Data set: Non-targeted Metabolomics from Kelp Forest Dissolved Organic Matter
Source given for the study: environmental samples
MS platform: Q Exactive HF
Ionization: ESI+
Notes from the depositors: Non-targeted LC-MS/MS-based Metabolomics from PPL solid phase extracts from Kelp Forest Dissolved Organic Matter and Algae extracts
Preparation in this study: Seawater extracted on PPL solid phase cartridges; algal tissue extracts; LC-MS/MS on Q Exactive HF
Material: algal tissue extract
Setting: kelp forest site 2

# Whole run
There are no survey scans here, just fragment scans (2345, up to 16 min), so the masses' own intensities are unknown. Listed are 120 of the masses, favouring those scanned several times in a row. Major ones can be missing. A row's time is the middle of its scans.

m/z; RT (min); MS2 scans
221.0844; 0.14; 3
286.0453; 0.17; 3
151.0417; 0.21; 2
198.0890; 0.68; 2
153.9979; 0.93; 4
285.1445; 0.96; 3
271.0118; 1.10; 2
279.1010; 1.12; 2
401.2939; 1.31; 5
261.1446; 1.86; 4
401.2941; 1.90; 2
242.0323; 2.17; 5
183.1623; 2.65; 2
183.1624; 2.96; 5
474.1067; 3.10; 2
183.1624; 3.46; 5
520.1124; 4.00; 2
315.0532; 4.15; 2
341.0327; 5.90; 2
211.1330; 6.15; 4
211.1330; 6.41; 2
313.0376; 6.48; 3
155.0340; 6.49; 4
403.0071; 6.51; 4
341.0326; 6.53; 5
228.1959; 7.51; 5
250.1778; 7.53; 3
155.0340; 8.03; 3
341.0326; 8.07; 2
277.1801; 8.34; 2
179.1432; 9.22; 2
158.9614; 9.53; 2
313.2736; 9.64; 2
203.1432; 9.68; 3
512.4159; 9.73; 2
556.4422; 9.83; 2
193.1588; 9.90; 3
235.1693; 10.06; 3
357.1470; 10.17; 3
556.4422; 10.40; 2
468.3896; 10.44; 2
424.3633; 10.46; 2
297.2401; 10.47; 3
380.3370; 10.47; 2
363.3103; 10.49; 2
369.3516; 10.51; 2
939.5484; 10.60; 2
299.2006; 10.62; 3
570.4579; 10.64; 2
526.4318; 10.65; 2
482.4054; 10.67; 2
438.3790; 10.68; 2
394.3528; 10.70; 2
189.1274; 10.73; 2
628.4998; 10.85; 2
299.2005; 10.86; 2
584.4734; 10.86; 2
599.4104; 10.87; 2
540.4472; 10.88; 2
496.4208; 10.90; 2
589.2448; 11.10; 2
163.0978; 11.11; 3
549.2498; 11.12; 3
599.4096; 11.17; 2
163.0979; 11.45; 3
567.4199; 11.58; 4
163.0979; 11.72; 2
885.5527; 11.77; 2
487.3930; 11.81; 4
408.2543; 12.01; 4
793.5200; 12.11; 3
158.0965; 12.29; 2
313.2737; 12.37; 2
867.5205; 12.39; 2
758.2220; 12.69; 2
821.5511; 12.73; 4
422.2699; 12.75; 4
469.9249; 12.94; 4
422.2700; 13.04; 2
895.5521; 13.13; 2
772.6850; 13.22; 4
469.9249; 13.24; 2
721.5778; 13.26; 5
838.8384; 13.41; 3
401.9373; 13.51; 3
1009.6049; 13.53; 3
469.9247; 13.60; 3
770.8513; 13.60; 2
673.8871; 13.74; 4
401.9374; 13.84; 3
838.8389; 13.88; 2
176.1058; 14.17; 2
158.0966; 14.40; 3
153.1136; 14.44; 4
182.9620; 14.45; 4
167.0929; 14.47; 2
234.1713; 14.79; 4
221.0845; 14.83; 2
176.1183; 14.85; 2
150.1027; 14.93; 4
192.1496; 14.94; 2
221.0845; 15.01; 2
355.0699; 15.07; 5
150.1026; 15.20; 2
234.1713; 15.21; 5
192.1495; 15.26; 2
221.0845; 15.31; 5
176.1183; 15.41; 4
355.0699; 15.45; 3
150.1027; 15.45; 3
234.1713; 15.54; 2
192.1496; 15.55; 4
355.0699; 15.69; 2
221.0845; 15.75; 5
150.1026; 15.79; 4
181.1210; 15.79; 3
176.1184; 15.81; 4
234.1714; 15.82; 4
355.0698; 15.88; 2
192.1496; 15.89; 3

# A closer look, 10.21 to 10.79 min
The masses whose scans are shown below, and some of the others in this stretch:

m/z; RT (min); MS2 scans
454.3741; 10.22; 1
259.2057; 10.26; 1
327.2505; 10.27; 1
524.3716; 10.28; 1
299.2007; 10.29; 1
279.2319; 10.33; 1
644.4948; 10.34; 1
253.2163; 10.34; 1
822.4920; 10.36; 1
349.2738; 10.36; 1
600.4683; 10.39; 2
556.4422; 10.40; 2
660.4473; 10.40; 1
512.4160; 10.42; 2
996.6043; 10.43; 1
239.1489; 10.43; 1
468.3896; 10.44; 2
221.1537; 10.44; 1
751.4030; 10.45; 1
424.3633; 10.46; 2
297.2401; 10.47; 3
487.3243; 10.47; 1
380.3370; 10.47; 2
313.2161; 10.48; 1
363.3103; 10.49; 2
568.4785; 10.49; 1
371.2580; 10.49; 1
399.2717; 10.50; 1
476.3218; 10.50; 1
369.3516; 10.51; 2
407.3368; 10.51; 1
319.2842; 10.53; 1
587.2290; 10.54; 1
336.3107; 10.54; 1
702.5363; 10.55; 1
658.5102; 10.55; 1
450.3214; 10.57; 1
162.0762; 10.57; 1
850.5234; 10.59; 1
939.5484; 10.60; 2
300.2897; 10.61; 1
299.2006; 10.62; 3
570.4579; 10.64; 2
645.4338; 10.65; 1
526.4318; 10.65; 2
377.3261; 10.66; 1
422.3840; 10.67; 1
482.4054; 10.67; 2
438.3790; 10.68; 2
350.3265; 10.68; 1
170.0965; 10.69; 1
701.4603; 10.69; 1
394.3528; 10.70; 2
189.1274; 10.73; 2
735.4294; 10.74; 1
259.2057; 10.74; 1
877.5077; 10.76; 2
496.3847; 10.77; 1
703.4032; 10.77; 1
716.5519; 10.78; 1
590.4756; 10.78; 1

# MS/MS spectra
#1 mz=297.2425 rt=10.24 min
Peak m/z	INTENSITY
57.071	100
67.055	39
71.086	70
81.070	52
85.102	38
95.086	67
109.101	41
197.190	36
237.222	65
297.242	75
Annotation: The ion is C18H33O3+.

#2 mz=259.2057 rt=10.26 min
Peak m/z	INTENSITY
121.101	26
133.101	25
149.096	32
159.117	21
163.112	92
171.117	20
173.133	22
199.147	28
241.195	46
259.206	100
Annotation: The ion is C18H27O+.

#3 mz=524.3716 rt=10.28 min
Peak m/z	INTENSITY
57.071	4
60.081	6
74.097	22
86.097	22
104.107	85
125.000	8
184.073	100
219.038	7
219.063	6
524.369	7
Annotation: LPC 18:0, C26H54NO7P, [M+H]+; lysophosphatidylcholine by its class-specific fragments.

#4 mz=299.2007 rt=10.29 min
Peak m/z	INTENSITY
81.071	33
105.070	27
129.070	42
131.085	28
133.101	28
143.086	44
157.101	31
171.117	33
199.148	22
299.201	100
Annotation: The ion is C20H27O2+.

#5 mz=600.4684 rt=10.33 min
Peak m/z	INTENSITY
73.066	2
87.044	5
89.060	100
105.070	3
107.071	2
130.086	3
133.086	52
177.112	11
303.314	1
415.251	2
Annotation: Likely Polidocanol, CCCCCCCCCCCCOCCOCCOCCOCCOCCOCCOCCOCCOCCO or a close isomer (C30H62O10, [M+NH4]+). Class: Organooxygen compounds.

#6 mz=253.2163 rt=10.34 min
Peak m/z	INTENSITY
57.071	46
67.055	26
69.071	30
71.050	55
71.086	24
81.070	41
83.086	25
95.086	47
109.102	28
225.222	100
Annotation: The ion is C16H29O2+.

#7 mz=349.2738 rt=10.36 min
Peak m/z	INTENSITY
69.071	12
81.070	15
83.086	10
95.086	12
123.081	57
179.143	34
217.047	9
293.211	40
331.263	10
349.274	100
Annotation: Mass differences fit C4H8 to 293.211. Tentatively 12,15-Epoxy-13,14-dimethyleicosa-10,12,14-trienoic acid, CCCCCc1oc(C=CCCCCCCCCC(=O)O)c(C)c1C or a related isomer (C22H36O3, [M+H]+).

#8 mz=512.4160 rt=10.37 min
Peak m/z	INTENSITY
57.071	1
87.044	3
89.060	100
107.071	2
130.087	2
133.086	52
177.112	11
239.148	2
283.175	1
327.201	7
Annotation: Ion C26H58NO8+, likely [M+NH4]+ of C26H54O8; structure open. Class: Organooxygen compounds.
Chance of each structure for C26H54O8 [M+NH4]+:
Dodecylheptaglycol, CCCCCCCCCCCCOCCOCCOCCOCCOCCOCCOCCO (0.32)
CCCCCCCCCCC(C)OCCOCCOCCOCCOCCOCCOCCO (in silico) (0.04)
none of these (0.64)

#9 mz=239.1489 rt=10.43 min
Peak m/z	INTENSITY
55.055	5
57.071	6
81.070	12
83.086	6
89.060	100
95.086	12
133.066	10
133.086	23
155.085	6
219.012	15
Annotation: Best ion formula, uncertain: C10H23O6+. May be an in-source fragment.

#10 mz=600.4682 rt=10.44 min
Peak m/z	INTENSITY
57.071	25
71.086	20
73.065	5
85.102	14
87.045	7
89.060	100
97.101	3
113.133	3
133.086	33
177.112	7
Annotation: Neutral formula C30H62O10 ([M+NH4]+); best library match Polidocanol, SMILES CCCCCCCCCCCCOCCOCCOCCOCCOCCOCCOCCOCCOCCO. Chain isomers are possible. Compound class: Organic oxygen compounds > Organooxygen compounds.

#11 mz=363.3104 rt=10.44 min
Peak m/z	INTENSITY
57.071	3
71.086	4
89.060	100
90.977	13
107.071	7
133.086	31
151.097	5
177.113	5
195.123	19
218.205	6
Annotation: Ion C20H43O5+, likely [M+H]+ of C20H42O5; structure open. Class: Organooxygen compounds.

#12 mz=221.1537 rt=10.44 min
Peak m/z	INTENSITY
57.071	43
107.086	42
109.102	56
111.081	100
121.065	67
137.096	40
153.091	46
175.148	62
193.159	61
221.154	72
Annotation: The ion is C14H21O2+.

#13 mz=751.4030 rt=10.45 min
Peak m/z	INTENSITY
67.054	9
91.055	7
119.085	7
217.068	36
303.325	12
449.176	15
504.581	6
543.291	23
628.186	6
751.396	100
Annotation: Fragments with one fitting formula: 91.055 C7H7+, 67.054 C5H7+. Often a marker: 91.055 (benzyl or tropylium); isomers are possible.

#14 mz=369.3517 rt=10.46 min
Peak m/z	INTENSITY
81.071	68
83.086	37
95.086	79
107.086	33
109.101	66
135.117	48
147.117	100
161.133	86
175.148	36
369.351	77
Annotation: The ion is C27H45+. Class: Steroids and steroid derivatives.

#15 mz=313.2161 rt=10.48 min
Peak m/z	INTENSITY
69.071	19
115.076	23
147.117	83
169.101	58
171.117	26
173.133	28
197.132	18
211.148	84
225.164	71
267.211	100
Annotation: The ion is C21H29O2+. Class: Prenol lipids.

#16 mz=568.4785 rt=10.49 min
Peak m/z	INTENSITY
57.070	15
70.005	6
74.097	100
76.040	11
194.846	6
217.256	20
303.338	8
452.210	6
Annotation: Fragments with one fitting formula: 76.040 C2H6NO2+, 74.097 C4H12N+, 57.070 C4H9+.

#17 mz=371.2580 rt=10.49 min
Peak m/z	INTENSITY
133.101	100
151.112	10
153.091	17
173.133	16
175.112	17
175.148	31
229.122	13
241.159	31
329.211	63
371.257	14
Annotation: The ion is C24H35O3+.

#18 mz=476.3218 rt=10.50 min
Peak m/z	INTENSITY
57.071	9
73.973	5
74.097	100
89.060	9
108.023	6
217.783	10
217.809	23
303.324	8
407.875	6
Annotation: Fragments with one fitting formula: 89.060 C4H9O2+, 74.097 C4H12N+. Candidate ion formulas, none certain: C24H46NO8+ 0.26.

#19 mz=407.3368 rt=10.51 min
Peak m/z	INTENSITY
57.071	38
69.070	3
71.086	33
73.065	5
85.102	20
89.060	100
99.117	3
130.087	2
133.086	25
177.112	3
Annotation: Level 2: Laureth-5 | C22H46O6 | [M+H]+ | CCCCCCCCCCCCOCCOCCOCCOCCOCCO The spectrum does not place double bonds or branches. (Organic oxygen compounds > Organooxygen compounds)

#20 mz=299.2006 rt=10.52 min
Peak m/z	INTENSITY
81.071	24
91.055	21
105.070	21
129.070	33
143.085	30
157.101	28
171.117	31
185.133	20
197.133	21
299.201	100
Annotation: The ion is C20H27O2+.

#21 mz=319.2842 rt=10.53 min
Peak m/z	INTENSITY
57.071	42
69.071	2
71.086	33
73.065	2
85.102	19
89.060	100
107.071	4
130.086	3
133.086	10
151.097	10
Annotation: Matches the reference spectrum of Triethylene Glycol Monododecyl Ether. Formula C18H38O4, ion [M+H]+, structure CCCCCCCCCCCCOCCOCCOCCO. The spectrum does not place double bonds or branches.

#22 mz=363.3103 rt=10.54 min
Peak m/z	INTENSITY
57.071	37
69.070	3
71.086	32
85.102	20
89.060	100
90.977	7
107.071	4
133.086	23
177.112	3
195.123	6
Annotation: [M+H]+, C20H42O5, CCCCCCCCCCCCOCCOCCOCCOCCO, 3,6,9,12-Tetraoxatetracosan-1-ol [level 2] Chain, branch and double-bond positions are not determined.

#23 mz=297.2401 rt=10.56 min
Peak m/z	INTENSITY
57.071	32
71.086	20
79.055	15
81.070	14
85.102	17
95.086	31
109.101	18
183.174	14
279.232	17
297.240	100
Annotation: Ion C16H34NaO3+, likely [M+Na]+ of C16H34O3; structure open. This ion alone may not settle the call.

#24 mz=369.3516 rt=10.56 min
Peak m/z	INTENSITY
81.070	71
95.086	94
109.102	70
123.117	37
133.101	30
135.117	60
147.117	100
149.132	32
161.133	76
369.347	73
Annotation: The ion is C27H45+. Class: Steroids and steroid derivatives.

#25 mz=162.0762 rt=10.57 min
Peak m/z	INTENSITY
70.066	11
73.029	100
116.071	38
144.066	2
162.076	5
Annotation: The ion is C6H12NO4+.

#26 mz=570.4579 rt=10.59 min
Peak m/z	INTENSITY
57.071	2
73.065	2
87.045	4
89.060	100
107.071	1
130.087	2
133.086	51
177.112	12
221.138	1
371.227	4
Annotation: Ion C29H64NO9+, likely [M+NH4]+ of C29H60O9; structure open. Class: Organooxygen compounds.
Chance of each structure for C29H60O9 [M+NH4]+:
CCCCCCCCCCCC(C)OCCOCCOCCOCCOCCOCCOCCOCCO (0.26)
CCCCCCCCCCCCCOCCOCCOCCOCCOCCOCCOCCOCCO (0.14)
CCCCCCCCCCC(CC)OCCOCCOCCOCCOCCOCCOCCOCCO (in silico) (0.04)
CCCCCCC(CCCCCC)OCCOCCOCCOCCOCCOCCOCCOCCO (in silico) (0.03)
none of these (0.53)

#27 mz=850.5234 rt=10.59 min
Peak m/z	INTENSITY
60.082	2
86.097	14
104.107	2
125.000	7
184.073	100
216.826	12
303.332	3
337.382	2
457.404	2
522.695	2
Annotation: Best ion formula, uncertain: C46H77NO11P+.

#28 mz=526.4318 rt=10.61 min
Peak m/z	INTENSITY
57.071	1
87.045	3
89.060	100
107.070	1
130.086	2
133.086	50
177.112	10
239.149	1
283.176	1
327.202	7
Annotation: Ion C27H60NO8+, likely [M+NH4]+ of C27H56O8; structure open. Class: Organooxygen compounds.
Chance of each structure for C27H56O8 [M+NH4]+:
CCCCCCCCCCCCCOCCOCCOCCOCCOCCOCCOCCO (0.19)
CCCCCCCCCCCC(C)OCCOCCOCCOCCOCCOCCOCCO (in silico) (0.10)
none of these (0.71)

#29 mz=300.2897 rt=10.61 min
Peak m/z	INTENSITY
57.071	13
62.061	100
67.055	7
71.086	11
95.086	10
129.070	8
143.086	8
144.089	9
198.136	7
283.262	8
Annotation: N-acylethanolamine; NAE 16:0; C18H37NO2; [M+H]+.

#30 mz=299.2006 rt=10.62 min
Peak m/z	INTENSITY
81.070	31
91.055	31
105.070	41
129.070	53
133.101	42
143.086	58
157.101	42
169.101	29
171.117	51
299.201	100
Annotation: The ion is C20H27O2+.

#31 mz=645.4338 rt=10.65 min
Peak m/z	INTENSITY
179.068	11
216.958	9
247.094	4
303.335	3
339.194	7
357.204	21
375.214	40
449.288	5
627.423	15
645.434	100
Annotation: Ion C36H62NaO8+, likely [M+Na]+ of C36H62O8; structure open.

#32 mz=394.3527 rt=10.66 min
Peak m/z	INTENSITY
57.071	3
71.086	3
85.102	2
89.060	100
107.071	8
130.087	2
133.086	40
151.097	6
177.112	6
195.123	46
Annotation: Ion C21H48NO5+, likely [M+NH4]+ of C21H44O5; structure open. Class: Organooxygen compounds.
Chance of each structure for C21H44O5 [M+NH4]+:
2-[2-[2-(2-tridecoxyethoxy)ethoxy]ethoxy]ethanol, CCCCCCCCCCCCCOCCOCCOCCOCCO (0.13)
2-[2-[2-(2-tridecan-7-yloxyethoxy)ethoxy]ethoxy]ethanol, CCCCCCC(CCCCCC)OCCOCCOCCOCCO (0.06)
CCCCCCCCCCCC(C)OCCOCCOCCOCCO (in silico) (0.04)
none of these (0.77)

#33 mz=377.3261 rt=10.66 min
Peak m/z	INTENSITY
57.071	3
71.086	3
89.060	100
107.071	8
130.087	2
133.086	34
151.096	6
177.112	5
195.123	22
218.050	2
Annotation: Elutes with scan 32, and together they fit one molecule, C21H44O5, as [M+NH4]+ there and [M+H]+ here. Tentatively 2-[2-[2-(2-tridecoxyethoxy)ethoxy]ethoxy]ethanol, CCCCCCCCCCCCCOCCOCCOCCOCCO or a related isomer (C21H44O5, [M+H]+). Class: Organooxygen compounds.

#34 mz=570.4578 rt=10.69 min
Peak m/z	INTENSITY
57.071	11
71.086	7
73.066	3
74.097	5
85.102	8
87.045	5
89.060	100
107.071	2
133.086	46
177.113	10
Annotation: Ion C29H64NO9+, likely [M+NH4]+ of C29H60O9; structure open. Class: Organooxygen compounds.
Chance of each structure for C29H60O9 [M+NH4]+:
CCCCCCCCCCCC(C)OCCOCCOCCOCCOCCOCCOCCOCCO (0.26)
CCCCCCCCCCCCCOCCOCCOCCOCCOCCOCCOCCOCCO (0.14)
CCCCCCCCCCC(CC)OCCOCCOCCOCCOCCOCCOCCOCCO (in silico) (0.04)
CCCCCCC(CCCCCC)OCCOCCOCCOCCOCCOCCOCCOCCO (in silico) (0.03)
none of these (0.53)

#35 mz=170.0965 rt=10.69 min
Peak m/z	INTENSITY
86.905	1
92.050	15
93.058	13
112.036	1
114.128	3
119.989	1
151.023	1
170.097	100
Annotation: The ion is C12H12N+. Class: Benzene and substituted derivatives.

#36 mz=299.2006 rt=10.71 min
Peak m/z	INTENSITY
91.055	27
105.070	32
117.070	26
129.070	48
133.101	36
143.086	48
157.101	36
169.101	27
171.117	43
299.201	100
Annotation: The ion is C20H27O2+.

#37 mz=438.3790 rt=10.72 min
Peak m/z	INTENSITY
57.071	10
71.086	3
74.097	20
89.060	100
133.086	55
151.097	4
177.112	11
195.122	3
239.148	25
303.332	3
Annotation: Ion C23H52NO6+, likely [M+NH4]+ of C23H48O6; structure open. Class: Organooxygen compounds.
Chance of each structure for C23H48O6 [M+NH4]+:
2-[2-[2-[2-(2-tridecoxyethoxy)ethoxy]ethoxy]ethoxy]ethanol, CCCCCCCCCCCCCOCCOCCOCCOCCOCCO (0.19)
CCCCCCCCCCCC(C)OCCOCCOCCOCCOCCO (in silico) (0.13)
none of these (0.68)

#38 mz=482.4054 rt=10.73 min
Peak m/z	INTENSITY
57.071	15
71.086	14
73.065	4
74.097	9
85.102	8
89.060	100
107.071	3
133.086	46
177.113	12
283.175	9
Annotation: Ion C25H56NO7+, likely [M+NH4]+ of C25H52O7; structure open. Class: Organooxygen compounds.

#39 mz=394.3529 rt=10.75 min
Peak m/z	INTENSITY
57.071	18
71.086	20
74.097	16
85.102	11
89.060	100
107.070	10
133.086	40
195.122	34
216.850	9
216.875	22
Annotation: Appears at about the same time as scan 33, and the two masses fit one molecule, C21H44O5, as [M+H]+ there and [M+NH4]+ here. That would make the ion C21H48NO5+.
Chance of each structure for C21H44O5 [M+NH4]+:
2-[2-[2-(2-tridecoxyethoxy)ethoxy]ethoxy]ethanol, CCCCCCCCCCCCCOCCOCCOCCOCCO (0.13)
2-[2-[2-(2-tridecan-7-yloxyethoxy)ethoxy]ethoxy]ethanol, CCCCCCC(CCCCCC)OCCOCCOCCOCCO (0.06)
CCCCCCCCCCCC(C)OCCOCCOCCOCCO (in silico) (0.04)
none of these (0.77)

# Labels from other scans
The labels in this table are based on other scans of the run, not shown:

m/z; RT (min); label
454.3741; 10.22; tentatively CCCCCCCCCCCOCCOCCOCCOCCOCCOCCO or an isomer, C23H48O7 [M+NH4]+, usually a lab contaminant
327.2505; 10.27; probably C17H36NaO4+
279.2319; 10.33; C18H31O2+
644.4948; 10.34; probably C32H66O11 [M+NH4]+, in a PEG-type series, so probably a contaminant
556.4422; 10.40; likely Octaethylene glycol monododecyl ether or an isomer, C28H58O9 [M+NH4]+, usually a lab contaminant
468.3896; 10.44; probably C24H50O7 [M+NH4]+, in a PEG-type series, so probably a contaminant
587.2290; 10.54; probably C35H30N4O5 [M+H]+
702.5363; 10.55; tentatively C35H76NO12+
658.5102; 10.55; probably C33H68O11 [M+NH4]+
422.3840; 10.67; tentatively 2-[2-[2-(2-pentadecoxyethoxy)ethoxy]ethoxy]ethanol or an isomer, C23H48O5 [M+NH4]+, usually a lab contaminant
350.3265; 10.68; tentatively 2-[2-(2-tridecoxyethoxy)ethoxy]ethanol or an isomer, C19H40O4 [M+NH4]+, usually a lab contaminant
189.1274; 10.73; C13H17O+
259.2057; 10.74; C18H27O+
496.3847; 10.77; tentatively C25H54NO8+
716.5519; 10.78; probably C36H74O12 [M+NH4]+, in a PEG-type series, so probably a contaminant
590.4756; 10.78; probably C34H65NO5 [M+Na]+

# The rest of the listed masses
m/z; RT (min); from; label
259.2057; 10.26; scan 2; C18H27O+
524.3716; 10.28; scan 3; LPC 18:0, C26H54NO7P [M+H]+
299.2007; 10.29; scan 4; C20H27O2+
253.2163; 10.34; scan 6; C16H29O2+
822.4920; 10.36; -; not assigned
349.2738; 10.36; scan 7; tentatively 12,15-Epoxy-13,14-dimethyleicosa-10,12,14-trienoic acid or an isomer, C22H36O3 [M+H]+
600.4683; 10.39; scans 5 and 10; likely Polidocanol or an isomer, C30H62O10 [M+NH4]+, usually a lab contaminant
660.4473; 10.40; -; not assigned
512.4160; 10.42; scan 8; probably C26H54O8 [M+NH4]+, in a PEG-type series, so probably a contaminant
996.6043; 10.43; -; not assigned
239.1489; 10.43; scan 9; tentatively C10H23O6+
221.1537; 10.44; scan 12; C14H21O2+
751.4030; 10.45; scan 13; not assigned
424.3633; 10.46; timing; probably [M+NH4]+ of the molecule that gives 407.3368 (putatively Laureth-5 or an isomer), usually a lab contaminant
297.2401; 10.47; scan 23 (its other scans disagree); probably C16H34O3 [M+Na]+
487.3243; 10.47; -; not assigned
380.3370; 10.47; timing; probably [M+NH4]+ of the molecule that gives 363.3103 (putatively 3,6,9,12-Tetraoxatetracosan-1-ol or an isomer), usually a lab contaminant
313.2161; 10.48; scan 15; C21H29O2+
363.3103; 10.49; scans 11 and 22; putatively 3,6,9,12-Tetraoxatetracosan-1-ol or an isomer, C20H42O5 [M+H]+, usually a lab contaminant
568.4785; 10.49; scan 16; not assigned
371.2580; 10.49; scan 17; C24H35O3+
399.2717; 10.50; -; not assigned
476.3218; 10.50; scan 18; not assigned
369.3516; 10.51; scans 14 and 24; C27H45+
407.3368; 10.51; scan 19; putatively Laureth-5 or an isomer, C22H46O6 [M+H]+, usually a lab contaminant
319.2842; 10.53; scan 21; putatively Triethylene Glycol Monododecyl Ether or an isomer, C18H38O4 [M+H]+, usually a lab contaminant
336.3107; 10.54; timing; probably [M+NH4]+ of the molecule that gives 319.2842 (putatively Triethylene Glycol Monododecyl Ether or an isomer), usually a lab contaminant
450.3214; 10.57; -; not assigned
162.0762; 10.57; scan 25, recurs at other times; C6H12NO4+ (perhaps background, or a peak's tail)
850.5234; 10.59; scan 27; tentatively C46H77NO11P+
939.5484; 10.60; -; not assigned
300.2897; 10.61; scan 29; NAE 16:0, C18H37NO2 [M+H]+
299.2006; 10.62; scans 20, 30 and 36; C20H27O2+
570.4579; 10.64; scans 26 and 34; probably C29H60O9 [M+NH4]+, in a PEG-type series, so probably a contaminant
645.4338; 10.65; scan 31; probably C36H62O8 [M+Na]+
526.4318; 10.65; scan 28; probably C27H56O8 [M+NH4]+, in a PEG-type series, so probably a contaminant
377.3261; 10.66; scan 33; tentatively 2-[2-[2-(2-tridecoxyethoxy)ethoxy]ethoxy]ethanol or an isomer, C21H44O5 [M+H]+, usually a lab contaminant
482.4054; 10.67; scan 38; probably C25H52O7 [M+NH4]+, in a PEG-type series, so probably a contaminant
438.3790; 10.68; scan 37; probably C23H48O6 [M+NH4]+, in a PEG-type series, so probably a contaminant
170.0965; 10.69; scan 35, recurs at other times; C12H12N+ (perhaps background, or a peak's tail)
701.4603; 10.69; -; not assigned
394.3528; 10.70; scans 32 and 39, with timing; probably [M+NH4]+ of the molecule that gives 377.3261 (C21H44O5), usually a lab contaminant
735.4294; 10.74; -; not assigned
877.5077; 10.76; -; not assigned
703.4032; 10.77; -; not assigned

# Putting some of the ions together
- At 10.49 min, 2 masses probably come from one molecule, putatively 3,6,9,12-Tetraoxatetracosan-1-ol or an isomer (C20H42O5), usually a lab contaminant: 363.3103 [M+H]+ and 380.3370 [M+NH4]+.
- At 10.51 min, 2 masses probably come from one molecule, putatively Laureth-5 or an isomer (C22H46O6), usually a lab contaminant: 407.3368 [M+H]+ and 424.3633 [M+NH4]+.
- At 10.53 min, 2 masses probably come from one molecule, putatively Triethylene Glycol Monododecyl Ether or an isomer (C18H38O4), usually a lab contaminant: 319.2842 [M+H]+ and 336.3107 [M+NH4]+.
- At 10.66 min, 2 masses probably come from one molecule, tentatively 2-[2-[2-(2-tridecoxyethoxy)ethoxy]ethoxy]ethanol or an isomer (C21H44O5), usually a lab contaminant: 377.3261 [M+H]+ and 394.3528 [M+NH4]+.